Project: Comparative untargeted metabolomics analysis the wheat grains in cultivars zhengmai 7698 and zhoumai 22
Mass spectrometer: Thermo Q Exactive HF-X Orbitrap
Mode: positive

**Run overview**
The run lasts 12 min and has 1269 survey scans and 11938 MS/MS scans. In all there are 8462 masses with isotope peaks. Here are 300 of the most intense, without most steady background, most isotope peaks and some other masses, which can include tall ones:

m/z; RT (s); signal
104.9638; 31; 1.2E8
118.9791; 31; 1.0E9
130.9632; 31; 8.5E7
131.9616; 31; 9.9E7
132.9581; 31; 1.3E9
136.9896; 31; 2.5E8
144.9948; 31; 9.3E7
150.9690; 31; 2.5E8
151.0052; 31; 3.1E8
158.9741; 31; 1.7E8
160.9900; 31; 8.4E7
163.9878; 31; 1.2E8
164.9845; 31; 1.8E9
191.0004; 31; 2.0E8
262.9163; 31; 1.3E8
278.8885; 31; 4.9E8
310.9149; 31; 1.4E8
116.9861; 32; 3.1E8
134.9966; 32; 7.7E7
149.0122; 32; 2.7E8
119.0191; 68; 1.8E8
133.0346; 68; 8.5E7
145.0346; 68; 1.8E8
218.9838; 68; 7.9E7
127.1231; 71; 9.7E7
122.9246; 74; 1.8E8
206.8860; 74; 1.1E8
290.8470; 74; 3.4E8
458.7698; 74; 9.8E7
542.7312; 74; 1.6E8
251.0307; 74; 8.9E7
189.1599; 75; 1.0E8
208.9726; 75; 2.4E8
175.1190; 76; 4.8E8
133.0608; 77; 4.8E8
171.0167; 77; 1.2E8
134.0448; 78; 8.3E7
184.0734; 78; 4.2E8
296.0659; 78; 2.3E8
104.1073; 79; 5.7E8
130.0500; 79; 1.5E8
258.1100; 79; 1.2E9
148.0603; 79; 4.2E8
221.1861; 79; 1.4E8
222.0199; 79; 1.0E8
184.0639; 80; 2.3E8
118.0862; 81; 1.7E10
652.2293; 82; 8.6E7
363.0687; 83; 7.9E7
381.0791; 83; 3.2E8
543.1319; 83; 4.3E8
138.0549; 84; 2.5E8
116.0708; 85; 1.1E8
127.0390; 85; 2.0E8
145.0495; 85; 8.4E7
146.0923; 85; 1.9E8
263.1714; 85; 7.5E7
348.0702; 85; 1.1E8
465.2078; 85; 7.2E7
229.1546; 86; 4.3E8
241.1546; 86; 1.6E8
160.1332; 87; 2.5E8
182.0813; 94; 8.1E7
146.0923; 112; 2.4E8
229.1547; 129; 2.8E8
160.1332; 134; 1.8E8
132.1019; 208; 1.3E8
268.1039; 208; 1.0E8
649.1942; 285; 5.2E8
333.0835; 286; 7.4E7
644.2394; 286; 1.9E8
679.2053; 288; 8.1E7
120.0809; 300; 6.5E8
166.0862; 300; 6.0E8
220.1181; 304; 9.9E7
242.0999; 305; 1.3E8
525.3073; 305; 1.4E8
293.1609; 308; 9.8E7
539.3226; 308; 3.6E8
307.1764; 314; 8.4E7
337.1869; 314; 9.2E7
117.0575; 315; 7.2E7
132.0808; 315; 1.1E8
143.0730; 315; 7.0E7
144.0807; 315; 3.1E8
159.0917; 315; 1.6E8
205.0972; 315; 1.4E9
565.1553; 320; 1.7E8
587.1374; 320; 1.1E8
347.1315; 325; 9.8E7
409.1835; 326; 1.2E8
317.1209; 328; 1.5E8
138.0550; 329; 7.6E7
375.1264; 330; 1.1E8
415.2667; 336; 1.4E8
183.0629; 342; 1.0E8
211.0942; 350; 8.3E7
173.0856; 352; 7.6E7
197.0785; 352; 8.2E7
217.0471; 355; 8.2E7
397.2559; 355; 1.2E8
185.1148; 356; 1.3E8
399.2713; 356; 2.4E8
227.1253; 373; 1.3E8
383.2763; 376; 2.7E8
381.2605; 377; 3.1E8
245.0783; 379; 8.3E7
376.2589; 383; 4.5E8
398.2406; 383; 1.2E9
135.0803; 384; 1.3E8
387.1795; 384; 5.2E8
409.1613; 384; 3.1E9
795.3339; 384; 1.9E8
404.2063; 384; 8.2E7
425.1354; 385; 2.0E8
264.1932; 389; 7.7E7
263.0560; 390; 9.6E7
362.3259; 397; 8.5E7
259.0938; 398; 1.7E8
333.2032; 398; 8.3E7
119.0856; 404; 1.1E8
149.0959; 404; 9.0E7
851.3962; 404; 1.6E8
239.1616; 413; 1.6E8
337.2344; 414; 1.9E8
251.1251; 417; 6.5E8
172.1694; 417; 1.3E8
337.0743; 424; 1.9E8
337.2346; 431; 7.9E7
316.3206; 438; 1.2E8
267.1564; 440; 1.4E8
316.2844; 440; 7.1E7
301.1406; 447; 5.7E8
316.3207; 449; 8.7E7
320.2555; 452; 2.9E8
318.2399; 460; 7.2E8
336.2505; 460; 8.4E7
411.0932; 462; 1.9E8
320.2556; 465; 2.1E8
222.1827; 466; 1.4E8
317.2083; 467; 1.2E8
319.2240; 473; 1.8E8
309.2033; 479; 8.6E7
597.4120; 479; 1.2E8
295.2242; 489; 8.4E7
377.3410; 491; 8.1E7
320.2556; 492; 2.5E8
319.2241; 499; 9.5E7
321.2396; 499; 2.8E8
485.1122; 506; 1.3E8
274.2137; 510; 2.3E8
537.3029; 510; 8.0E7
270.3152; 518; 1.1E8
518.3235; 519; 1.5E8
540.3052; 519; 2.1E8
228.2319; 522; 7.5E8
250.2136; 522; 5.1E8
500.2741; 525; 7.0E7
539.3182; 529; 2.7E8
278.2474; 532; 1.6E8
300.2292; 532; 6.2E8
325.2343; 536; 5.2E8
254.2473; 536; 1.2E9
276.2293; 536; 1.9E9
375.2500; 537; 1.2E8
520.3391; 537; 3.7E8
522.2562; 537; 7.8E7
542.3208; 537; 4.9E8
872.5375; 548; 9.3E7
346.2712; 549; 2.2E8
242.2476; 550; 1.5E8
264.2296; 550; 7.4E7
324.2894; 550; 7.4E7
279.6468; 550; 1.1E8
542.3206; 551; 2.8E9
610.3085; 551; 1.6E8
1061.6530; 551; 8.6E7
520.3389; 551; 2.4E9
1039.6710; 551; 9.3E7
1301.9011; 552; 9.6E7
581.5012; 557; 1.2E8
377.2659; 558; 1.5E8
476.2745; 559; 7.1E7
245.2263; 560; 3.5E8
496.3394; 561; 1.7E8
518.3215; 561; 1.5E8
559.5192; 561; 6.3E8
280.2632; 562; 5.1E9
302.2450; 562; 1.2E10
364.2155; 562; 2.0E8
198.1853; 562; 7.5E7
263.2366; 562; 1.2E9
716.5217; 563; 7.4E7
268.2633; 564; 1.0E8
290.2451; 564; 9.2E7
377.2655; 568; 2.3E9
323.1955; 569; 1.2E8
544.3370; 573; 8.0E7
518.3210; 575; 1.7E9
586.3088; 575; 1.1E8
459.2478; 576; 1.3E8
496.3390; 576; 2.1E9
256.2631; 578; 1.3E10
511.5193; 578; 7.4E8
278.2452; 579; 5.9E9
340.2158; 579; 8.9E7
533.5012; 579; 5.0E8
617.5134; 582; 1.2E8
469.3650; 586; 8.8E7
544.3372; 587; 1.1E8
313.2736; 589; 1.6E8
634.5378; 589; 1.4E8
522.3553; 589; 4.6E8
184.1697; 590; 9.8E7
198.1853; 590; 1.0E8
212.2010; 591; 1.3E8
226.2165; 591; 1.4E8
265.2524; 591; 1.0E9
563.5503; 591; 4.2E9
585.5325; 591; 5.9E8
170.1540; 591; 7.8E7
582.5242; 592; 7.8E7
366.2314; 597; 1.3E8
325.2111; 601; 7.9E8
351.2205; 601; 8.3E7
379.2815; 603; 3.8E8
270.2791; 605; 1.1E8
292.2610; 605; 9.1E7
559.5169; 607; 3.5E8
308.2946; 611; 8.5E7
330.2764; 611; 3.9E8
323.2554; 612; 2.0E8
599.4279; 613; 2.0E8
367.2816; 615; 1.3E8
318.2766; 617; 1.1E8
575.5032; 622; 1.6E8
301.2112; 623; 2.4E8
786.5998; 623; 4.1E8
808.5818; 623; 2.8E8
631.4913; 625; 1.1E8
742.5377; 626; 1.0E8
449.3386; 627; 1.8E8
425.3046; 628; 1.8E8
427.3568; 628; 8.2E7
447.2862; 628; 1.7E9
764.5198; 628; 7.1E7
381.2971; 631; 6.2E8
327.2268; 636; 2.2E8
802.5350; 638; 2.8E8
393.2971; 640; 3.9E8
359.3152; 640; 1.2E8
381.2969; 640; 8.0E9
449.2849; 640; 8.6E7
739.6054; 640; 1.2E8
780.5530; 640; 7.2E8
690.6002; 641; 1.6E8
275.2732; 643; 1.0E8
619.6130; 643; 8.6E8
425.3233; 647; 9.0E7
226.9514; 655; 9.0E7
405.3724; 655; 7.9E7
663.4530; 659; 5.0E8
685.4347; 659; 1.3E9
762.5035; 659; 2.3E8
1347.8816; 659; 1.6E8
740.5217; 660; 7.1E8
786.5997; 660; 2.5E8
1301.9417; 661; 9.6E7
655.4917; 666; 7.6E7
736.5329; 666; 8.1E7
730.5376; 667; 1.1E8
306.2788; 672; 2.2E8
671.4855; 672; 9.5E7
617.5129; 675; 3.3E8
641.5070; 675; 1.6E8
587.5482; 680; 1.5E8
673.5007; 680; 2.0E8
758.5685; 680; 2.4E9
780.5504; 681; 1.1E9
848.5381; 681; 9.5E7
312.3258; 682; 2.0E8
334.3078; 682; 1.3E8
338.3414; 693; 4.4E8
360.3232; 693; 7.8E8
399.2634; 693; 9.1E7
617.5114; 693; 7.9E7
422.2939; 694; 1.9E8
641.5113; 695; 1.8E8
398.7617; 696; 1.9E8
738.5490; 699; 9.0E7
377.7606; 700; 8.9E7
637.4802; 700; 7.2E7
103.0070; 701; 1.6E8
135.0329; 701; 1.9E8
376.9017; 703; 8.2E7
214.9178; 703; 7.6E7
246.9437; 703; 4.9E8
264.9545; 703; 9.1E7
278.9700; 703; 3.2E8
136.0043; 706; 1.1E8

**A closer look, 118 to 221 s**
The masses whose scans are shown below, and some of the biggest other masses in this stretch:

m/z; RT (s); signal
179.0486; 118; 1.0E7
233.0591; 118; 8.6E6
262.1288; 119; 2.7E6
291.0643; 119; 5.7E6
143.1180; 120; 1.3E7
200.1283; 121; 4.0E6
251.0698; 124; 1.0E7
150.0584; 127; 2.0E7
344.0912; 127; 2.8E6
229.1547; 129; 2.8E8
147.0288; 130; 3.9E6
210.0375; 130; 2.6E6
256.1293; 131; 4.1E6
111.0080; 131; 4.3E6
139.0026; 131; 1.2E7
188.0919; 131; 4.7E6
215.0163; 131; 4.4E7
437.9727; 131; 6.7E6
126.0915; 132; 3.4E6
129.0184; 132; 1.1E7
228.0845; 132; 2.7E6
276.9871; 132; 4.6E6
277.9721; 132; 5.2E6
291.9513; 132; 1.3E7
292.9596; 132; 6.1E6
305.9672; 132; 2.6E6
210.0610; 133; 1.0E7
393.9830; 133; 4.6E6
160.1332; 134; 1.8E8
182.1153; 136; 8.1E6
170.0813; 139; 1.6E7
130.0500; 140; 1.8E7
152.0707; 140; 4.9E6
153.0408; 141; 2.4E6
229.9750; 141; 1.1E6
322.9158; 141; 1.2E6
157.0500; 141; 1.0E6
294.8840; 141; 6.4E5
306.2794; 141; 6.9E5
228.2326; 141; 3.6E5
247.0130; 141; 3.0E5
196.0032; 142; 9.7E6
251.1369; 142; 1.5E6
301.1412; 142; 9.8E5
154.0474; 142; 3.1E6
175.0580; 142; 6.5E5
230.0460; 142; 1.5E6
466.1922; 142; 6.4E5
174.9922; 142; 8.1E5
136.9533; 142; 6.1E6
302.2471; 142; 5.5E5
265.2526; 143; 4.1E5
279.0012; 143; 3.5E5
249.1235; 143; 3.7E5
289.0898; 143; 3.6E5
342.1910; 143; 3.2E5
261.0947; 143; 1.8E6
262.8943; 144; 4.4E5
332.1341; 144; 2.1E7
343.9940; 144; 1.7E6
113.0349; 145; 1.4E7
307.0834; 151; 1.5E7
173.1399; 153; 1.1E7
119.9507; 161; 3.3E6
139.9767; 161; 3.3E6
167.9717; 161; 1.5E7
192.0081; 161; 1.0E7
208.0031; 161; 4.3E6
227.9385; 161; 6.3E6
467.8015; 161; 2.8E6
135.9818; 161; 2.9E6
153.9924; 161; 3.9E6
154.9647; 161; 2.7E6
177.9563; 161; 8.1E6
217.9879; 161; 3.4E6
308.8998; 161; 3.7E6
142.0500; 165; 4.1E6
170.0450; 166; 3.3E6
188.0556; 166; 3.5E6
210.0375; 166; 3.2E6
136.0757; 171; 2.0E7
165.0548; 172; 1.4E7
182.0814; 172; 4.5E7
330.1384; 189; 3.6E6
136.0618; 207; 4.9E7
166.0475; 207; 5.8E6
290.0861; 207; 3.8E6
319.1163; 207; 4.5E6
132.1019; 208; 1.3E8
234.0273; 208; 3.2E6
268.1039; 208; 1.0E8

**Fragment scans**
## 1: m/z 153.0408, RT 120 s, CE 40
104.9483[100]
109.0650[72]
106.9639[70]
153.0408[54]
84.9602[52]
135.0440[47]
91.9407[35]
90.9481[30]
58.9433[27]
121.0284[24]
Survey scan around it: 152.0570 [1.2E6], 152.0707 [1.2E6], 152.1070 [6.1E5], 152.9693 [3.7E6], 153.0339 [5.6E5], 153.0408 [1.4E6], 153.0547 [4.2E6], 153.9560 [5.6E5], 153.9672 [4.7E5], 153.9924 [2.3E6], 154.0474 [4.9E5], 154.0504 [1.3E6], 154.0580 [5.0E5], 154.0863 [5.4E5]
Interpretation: Unknown. The spectrum may be mixed.

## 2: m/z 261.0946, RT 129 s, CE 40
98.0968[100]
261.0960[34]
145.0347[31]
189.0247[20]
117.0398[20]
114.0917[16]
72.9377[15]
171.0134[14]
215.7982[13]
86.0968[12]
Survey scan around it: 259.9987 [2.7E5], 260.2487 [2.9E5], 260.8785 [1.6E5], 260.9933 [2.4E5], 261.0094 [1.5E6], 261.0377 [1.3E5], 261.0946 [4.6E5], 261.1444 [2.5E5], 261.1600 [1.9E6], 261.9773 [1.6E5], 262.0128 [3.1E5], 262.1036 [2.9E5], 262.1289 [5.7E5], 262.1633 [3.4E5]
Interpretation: Small ions: 114.0917 C6H12NO+, 98.0968 C6H12N+, 86.0968 C5H12N+. The spectrum may be mixed.

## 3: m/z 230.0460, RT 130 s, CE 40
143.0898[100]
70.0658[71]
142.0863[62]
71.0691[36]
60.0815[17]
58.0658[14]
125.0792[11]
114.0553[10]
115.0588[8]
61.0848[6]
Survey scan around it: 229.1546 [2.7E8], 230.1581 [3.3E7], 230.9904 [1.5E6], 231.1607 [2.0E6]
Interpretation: No confident match or formula. The spectrum may be mixed.

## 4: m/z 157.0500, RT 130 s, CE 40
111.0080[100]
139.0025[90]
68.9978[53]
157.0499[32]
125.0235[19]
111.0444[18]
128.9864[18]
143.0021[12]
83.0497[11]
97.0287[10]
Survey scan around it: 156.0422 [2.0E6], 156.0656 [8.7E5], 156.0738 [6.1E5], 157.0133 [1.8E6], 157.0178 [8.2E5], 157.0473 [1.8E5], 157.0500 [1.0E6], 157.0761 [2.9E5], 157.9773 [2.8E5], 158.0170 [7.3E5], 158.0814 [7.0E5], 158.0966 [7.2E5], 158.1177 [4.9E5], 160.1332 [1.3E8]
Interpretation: Likely formula C7H8O4 ([M+H]+, ion C7H9O4+). Estimated probability 0.75. The spectrum may be mixed.
Assigned peaks: 68.9978 C3HO2+ loss of C4H8O2; 83.0497 C5H7O+ loss of C2H2O3; 97.0287 C5H5O2+ loss of C2H4O2; 111.0080 C5H3O3+ loss of C2H6O; 111.0444 C6H7O2+ loss of CH2O2; 125.0235 C6H5O3+ loss of CH4O; 157.0499 precursor

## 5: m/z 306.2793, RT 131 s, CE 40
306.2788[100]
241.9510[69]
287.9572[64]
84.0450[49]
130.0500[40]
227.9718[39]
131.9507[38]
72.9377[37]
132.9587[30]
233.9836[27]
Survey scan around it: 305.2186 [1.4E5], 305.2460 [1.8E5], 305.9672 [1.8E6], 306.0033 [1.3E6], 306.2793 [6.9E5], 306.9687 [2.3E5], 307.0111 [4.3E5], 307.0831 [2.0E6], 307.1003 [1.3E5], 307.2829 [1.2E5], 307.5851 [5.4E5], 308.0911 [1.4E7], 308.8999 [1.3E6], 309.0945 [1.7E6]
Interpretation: Small ions: 84.0450 C4H6NO+. Commonly read as 84.0450 (glutamate or glutamine fragment), though other structures fit. The spectrum may be mixed.

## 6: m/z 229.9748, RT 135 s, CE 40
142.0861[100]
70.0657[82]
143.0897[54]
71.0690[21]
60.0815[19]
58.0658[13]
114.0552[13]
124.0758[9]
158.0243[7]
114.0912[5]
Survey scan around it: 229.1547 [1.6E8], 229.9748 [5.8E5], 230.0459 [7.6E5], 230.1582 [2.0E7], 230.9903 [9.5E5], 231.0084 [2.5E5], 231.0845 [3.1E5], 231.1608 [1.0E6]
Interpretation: Unassigned. The spectrum may be mixed.

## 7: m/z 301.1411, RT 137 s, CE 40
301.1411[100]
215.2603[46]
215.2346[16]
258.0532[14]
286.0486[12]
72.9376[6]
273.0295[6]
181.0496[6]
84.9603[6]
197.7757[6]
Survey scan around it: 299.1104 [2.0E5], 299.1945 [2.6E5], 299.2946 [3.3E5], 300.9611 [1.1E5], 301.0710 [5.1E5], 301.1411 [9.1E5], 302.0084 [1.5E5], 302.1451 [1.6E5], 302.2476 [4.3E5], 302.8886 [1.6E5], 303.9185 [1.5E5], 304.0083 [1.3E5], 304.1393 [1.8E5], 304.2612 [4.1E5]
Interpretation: Best ion formula, uncertain: C16H22NaO4+. Another ion of the same compound would help confirm this.

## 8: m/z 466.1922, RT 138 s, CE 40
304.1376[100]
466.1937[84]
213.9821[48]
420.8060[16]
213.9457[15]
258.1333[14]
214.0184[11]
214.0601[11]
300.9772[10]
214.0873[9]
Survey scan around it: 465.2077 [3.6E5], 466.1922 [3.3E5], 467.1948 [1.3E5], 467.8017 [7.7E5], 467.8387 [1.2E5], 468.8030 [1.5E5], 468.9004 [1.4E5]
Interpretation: Unknown.

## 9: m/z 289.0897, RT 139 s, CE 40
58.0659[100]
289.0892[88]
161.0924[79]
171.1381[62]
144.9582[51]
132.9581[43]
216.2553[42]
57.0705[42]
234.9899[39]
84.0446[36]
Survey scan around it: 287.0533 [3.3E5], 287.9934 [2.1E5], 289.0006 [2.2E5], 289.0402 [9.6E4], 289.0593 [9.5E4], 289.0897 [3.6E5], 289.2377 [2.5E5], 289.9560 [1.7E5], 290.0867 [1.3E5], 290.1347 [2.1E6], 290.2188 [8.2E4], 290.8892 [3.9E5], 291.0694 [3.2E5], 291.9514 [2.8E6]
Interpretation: Small ions: 84.0446 C4H6NO+, 58.0659 C3H8N+, 57.0705 C4H9+. Commonly read as 84.0446 (glutamate or glutamine fragment), though other structures fit. The spectrum may be mixed.

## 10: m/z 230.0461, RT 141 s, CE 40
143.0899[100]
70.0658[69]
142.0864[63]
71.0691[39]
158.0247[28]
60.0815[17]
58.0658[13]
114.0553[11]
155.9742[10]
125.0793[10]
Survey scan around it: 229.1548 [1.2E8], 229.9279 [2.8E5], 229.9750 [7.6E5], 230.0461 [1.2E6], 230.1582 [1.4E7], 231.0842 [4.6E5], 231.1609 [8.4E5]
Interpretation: Unassigned. The spectrum may be mixed.

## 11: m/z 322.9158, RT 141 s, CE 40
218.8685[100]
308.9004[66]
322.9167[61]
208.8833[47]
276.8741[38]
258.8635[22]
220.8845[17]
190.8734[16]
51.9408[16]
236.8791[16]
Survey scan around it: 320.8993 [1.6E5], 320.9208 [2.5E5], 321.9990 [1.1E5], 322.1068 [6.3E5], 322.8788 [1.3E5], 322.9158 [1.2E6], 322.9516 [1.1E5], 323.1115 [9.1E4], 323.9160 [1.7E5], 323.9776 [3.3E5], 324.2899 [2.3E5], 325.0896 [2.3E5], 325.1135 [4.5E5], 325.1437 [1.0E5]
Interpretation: Likely inorganic or metal-containing ion. Estimated probability 0.80.

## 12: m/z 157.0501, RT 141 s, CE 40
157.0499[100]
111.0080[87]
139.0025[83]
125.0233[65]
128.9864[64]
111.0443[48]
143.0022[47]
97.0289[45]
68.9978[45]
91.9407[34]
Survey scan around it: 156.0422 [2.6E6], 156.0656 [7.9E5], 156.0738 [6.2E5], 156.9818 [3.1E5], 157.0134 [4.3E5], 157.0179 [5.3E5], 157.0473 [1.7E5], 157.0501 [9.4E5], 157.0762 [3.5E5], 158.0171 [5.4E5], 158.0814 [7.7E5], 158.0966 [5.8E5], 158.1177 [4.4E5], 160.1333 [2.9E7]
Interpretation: Mass differences fit CH4O to 125.0233, CH2O2 to 111.0443, C2H6O to 111.0080, C2H4O2 to 97.0289. Small ions: 111.0443 C6H7O2+, 111.0080 C5H3O3+, 97.0289 C5H5O2+. The spectrum may be mixed.

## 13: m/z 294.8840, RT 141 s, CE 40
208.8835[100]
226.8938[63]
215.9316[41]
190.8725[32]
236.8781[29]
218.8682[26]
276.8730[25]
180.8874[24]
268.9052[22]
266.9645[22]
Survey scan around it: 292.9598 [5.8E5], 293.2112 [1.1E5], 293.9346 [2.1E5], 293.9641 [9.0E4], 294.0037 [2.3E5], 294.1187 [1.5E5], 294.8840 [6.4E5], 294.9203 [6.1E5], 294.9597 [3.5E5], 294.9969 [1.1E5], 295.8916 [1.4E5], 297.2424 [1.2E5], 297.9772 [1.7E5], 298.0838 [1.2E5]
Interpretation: Likely inorganic or metal-containing ion. Estimated probability 0.80. The spectrum may be mixed.

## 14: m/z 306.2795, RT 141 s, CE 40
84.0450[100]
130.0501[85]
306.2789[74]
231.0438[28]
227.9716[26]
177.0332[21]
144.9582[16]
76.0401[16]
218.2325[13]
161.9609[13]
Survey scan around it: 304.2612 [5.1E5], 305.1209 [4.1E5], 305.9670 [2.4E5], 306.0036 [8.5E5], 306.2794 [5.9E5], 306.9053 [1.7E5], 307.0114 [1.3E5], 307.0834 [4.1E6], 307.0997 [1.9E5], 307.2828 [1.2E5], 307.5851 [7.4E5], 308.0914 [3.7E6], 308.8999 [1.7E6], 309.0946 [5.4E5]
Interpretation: Best ion formula, uncertain: C20H36NO+. Another ion of the same compound would help confirm this. Some main peaks are unassigned, so the spectrum may be mixed. The spectrum may be mixed.

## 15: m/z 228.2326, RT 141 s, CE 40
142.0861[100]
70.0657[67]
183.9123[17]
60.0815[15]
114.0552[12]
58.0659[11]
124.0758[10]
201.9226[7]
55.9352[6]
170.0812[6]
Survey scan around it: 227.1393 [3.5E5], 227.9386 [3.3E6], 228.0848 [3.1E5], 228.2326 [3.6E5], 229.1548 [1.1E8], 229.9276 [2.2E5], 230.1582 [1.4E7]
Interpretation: Small ions: 70.0657 C4H8N+, 60.0815 C3H10N+, 58.0659 C3H8N+. Commonly read as 70.0657 (proline immonium), though other structures fit. The spectrum may be mixed.

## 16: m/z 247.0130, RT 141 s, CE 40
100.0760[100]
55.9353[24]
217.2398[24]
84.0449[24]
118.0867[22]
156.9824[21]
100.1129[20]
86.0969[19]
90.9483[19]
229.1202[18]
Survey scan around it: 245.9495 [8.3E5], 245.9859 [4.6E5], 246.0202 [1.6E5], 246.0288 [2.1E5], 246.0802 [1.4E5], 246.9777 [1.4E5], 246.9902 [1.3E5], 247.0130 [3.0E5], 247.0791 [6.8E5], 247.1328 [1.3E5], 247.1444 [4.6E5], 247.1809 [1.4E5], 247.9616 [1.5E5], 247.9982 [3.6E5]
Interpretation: Small ions: 84.0449 C4H6NO+. Commonly read as 84.0449 (glutamate or glutamine fragment), though other structures fit. The spectrum may be mixed.

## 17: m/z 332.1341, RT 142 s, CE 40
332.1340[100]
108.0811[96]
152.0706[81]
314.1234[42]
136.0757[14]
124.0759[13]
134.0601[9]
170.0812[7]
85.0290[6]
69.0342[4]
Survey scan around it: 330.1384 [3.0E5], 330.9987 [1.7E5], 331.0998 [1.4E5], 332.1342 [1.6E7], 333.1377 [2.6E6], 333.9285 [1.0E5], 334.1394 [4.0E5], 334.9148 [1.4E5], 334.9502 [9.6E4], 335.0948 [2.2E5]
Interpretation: Tentatively Pyridoxine + O-Hex, Cc1ncc(COC2OC(CO)C(O)C(O)C2O)c(CO)c1O or a related isomer (C14H21NO8, [M+H]+). Estimated probability 0.68. Class: Pyridines and derivatives.
Assigned peaks: 69.0342 C4H5O+; 85.0290 C4H5O2+; 108.0811 C7H10N+; 124.0759 C7H10NO+; 134.0601 C8H8NO+; 136.0757 C8H10NO+; 152.0706 C8H10NO2+; 170.0812 C8H12NO3+; 314.1234 C14H20NO7+ loss of H2O; 332.1340 precursor
Structure candidates for C14H21NO8 [M+H]+, most likely first: Pyridoxine + O-Hex, Cc1ncc(COC2OC(CO)C(O)C(O)C2O)c(CO)c1O, p=0.24; Cc1ncc(COCC2OC(O)C(O)C(O)C2O)c(CO)c1O, p=0.06; Cc1ncc(COC2(CO)OC(CO)C(O)C2O)c(CO)c1O, p=0.04; something else, p=0.66

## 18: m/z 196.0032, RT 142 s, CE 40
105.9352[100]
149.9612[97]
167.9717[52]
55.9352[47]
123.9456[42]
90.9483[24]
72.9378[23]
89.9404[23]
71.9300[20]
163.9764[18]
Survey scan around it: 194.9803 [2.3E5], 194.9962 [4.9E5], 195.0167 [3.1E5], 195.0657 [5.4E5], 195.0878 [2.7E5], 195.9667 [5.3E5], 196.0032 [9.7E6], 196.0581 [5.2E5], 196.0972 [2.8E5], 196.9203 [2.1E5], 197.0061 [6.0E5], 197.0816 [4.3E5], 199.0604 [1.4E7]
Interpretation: Likely inorganic or metal-containing ion. Estimated probability 0.80.

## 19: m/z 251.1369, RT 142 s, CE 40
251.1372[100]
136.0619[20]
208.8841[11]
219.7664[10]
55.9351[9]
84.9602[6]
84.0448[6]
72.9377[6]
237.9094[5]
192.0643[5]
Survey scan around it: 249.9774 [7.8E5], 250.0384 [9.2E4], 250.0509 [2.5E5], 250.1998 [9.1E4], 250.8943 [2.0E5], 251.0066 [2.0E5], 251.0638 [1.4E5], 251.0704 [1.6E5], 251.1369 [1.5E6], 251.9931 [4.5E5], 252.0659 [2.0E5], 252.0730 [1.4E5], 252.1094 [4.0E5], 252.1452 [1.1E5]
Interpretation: The ion is C11H20N2NaO3+. Another ion of the same compound would help confirm this.

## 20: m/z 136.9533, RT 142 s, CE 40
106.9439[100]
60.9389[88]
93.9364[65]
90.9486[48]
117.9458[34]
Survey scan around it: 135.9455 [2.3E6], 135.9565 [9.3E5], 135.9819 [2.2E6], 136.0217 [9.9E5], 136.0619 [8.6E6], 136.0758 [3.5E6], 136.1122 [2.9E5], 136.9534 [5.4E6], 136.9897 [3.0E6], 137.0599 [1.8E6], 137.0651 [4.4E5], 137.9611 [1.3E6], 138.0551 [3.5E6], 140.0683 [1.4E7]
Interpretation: Likely inorganic or metal-containing ion. Estimated probability 0.80. The spectrum may be mixed.

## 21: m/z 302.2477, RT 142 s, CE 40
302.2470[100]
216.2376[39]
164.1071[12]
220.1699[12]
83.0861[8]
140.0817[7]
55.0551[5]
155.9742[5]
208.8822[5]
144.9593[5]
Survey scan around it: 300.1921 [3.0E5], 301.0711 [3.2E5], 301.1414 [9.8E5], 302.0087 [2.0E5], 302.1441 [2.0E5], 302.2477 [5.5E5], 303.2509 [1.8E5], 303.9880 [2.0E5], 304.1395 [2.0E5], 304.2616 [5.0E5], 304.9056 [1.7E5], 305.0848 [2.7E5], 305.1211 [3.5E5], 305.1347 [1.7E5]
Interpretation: Best ion formula, uncertain: C20H32NO+. This scan alone may not settle the call.

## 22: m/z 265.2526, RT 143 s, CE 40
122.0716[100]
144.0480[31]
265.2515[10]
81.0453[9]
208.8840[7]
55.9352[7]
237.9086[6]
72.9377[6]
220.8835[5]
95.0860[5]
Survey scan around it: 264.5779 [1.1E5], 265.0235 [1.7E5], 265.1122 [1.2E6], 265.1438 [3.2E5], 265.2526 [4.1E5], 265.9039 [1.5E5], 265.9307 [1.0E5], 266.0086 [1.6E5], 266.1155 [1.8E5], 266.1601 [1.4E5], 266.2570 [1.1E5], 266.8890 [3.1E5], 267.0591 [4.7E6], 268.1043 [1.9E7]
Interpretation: Best ion formula, uncertain: C18H33O+. Another ion of the same compound would help confirm this. The spectrum may be mixed.

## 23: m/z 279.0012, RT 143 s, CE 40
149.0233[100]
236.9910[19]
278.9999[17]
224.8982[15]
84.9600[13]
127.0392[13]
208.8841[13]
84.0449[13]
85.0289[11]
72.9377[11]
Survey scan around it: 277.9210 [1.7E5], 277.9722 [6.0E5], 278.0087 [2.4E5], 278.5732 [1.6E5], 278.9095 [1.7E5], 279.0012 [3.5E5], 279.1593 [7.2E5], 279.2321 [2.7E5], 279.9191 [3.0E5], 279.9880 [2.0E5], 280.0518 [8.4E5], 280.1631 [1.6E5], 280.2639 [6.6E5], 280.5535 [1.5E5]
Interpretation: Small ions: 85.0289 C4H5O2+, 84.0449 C4H6NO+. The spectrum may be mixed.

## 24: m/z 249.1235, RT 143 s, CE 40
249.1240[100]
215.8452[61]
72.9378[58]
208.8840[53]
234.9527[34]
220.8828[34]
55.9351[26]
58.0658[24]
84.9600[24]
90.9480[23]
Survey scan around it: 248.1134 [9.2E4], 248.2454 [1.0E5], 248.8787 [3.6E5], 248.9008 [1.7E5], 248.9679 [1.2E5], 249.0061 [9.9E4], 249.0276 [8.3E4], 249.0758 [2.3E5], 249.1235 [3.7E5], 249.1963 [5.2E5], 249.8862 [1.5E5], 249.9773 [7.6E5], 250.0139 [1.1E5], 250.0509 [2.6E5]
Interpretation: Likely inorganic or metal-containing ion. This scan alone may not settle the call. Estimated probability 0.78. The spectrum may be mixed.

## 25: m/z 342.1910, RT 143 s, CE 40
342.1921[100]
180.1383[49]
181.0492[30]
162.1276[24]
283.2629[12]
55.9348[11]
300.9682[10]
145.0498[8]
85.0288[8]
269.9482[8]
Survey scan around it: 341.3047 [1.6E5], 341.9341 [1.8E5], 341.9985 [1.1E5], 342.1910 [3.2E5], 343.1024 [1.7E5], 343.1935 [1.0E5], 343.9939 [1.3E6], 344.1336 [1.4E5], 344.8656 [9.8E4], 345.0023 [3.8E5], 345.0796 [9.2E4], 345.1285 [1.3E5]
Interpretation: Best ion formula, uncertain: C17H28NO6+. Estimated probability 0.65.
Assigned peaks: 85.0288 C4H5O2+; 145.0498 C6H9O4+; 162.1276 C11H16N+; 180.1383 C11H18NO+; 181.0492 C9H9O4+; 342.1921 precursor

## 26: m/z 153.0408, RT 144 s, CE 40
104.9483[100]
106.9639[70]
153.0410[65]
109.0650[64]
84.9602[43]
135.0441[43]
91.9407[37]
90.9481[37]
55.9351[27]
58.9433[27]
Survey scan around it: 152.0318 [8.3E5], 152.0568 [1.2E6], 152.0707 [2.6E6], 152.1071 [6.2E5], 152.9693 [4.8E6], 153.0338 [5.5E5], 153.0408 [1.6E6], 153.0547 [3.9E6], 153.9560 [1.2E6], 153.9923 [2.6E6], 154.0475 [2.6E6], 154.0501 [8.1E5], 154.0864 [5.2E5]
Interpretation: No annotation. The spectrum may be mixed.

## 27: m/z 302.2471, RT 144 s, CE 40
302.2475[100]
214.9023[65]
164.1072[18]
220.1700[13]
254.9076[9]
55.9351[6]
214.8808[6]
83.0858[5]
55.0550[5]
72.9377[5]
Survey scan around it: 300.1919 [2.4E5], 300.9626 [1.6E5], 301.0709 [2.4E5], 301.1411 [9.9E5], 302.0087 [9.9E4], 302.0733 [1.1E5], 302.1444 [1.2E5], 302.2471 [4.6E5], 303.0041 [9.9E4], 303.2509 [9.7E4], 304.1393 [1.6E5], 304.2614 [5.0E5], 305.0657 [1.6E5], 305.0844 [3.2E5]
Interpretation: Best ion formula, uncertain: C20H32NO+. This scan alone may not settle the call.

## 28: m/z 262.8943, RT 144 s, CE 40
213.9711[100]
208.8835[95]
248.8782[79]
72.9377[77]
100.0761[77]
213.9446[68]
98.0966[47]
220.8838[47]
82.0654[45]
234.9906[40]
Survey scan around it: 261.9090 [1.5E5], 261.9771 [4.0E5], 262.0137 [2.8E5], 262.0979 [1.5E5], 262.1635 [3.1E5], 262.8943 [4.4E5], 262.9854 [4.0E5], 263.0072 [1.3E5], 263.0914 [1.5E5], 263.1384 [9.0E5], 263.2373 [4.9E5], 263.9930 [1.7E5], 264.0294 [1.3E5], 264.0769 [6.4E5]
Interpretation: Mass differences fit C2H2O to 220.8838. The spectrum may be mixed.

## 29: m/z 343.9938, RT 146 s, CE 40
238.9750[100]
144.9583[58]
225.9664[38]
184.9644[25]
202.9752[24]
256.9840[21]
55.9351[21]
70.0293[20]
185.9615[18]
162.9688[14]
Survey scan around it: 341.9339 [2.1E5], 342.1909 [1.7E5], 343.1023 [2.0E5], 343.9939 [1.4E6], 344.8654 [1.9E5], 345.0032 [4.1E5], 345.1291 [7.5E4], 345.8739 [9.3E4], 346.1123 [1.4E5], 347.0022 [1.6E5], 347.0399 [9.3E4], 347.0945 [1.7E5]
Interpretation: Likely inorganic or metal-containing ion. Estimated probability 0.80.

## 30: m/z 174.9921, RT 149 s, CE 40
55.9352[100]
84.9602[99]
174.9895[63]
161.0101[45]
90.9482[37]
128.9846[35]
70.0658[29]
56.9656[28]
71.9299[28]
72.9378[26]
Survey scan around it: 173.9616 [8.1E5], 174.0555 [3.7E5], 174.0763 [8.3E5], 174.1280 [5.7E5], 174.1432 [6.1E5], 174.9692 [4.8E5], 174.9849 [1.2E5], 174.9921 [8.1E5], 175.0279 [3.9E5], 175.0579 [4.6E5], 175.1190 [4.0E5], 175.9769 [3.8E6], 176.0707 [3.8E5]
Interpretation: Likely inorganic or metal-containing ion. Estimated probability 0.80. The spectrum may be mixed.

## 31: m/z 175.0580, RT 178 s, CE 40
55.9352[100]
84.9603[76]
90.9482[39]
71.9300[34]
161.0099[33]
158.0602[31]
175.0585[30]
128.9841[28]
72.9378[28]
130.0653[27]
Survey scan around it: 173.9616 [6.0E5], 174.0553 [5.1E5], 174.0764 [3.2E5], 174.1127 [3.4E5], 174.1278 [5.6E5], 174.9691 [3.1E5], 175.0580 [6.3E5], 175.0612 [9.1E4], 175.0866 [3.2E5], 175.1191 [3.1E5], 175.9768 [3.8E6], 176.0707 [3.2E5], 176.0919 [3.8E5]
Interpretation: No annotation. The spectrum may be mixed.

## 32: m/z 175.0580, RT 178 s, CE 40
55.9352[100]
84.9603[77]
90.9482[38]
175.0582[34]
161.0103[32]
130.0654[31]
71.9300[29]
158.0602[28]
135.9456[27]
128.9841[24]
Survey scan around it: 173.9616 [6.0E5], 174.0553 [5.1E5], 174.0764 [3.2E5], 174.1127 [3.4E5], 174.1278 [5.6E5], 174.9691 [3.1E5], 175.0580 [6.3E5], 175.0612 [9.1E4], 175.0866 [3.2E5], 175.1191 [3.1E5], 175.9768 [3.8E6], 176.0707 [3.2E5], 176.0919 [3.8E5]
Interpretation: Unknown. The spectrum may be mixed.

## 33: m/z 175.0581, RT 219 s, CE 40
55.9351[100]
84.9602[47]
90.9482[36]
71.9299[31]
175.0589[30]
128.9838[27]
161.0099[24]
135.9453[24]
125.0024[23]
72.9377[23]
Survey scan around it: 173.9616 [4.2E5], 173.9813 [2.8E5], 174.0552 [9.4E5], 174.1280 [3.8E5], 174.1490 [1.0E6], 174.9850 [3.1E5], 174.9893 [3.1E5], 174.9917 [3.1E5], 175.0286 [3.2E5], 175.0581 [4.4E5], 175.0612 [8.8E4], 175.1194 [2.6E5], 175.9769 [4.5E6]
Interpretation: Unknown. The spectrum may be mixed.

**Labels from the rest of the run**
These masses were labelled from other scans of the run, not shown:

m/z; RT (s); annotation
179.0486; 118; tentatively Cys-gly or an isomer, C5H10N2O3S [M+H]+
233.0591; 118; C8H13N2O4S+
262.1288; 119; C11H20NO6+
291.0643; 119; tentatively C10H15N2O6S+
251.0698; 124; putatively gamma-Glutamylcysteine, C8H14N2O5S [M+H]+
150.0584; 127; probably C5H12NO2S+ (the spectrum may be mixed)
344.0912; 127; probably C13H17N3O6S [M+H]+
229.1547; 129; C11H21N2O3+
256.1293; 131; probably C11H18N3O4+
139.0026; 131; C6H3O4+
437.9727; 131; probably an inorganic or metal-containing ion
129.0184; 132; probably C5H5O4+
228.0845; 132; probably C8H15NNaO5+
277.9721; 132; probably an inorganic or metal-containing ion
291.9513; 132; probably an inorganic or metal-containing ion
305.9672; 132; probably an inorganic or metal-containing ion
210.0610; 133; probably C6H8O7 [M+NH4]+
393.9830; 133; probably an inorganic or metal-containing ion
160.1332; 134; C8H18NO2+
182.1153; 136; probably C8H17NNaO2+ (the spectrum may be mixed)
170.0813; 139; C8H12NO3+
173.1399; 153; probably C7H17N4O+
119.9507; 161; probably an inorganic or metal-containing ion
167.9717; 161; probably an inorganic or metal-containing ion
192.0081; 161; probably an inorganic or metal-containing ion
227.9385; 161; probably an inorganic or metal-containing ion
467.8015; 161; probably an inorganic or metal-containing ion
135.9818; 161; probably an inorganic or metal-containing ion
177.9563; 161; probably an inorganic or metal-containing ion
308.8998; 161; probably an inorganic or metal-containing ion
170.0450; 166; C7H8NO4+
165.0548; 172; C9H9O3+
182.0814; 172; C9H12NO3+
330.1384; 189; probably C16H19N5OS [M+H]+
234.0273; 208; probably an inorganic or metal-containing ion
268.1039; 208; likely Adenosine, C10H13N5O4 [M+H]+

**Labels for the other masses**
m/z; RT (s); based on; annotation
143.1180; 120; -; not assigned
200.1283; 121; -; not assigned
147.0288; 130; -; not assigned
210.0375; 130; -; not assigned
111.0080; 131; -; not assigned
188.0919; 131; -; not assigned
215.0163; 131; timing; probably [M+Na]+ of the molecule that gives 210.0610 (C6H8O7)
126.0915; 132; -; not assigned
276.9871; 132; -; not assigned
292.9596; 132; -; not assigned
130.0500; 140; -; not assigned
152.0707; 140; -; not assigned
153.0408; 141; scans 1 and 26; not assigned
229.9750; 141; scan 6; not assigned
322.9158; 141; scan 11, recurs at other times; probably an inorganic or metal-containing ion (perhaps background, or a peak's tail)
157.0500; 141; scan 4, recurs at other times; probably C7H8O4 [M+H]+ (the spectrum may be mixed) (perhaps background, or a peak's tail)
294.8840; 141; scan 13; probably an inorganic or metal-containing ion
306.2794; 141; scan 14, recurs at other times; tentatively C20H36NO+ (the spectrum may be mixed) (perhaps background, or a peak's tail)
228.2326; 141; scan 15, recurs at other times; not assigned (perhaps background, or a peak's tail)
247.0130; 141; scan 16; not assigned
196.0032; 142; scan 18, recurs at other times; probably an inorganic or metal-containing ion (perhaps background, or a peak's tail)
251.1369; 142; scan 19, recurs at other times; probably C11H20N2NaO3+ (perhaps background, or a peak's tail)
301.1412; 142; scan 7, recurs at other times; tentatively C16H22NaO4+ (perhaps background, or a peak's tail)
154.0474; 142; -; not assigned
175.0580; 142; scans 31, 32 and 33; not assigned
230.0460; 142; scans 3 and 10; not assigned
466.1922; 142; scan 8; not assigned
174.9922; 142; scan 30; probably an inorganic or metal-containing ion
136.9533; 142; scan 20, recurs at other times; probably an inorganic or metal-containing ion (perhaps background, or a peak's tail)
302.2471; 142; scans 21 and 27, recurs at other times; tentatively C20H32NO+ (perhaps background, or a peak's tail)
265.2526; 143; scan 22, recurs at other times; tentatively C18H33O+ (the spectrum may be mixed) (perhaps background, or a peak's tail)
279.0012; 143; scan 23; not assigned
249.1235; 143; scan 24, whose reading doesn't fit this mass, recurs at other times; not assigned (perhaps background, or a peak's tail)
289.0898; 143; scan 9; not assigned
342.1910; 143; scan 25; tentatively C17H28NO6+
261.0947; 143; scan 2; not assigned
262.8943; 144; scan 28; not assigned
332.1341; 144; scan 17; tentatively Pyridoxine + O-Hex or an isomer, C14H21NO8 [M+H]+
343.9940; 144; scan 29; probably an inorganic or metal-containing ion
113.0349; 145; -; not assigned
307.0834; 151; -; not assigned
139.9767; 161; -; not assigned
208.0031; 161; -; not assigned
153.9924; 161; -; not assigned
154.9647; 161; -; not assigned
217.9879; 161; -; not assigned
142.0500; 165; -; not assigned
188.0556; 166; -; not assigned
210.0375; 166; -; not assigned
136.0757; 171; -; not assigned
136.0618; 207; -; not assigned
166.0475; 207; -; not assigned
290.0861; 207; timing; probably [M+Na]+ of the molecule that gives 268.1039 (likely Adenosine)
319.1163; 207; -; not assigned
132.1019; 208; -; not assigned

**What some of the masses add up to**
- At 133 s, 2 masses probably come from one molecule, C6H8O7: 210.0610 [M+NH4]+ and 215.0163 [M+Na]+.
- At 208 s, 2 masses probably come from one molecule, likely Adenosine (C10H13N5O4): 268.1039 [M+H]+ and 290.0861 [M+Na]+.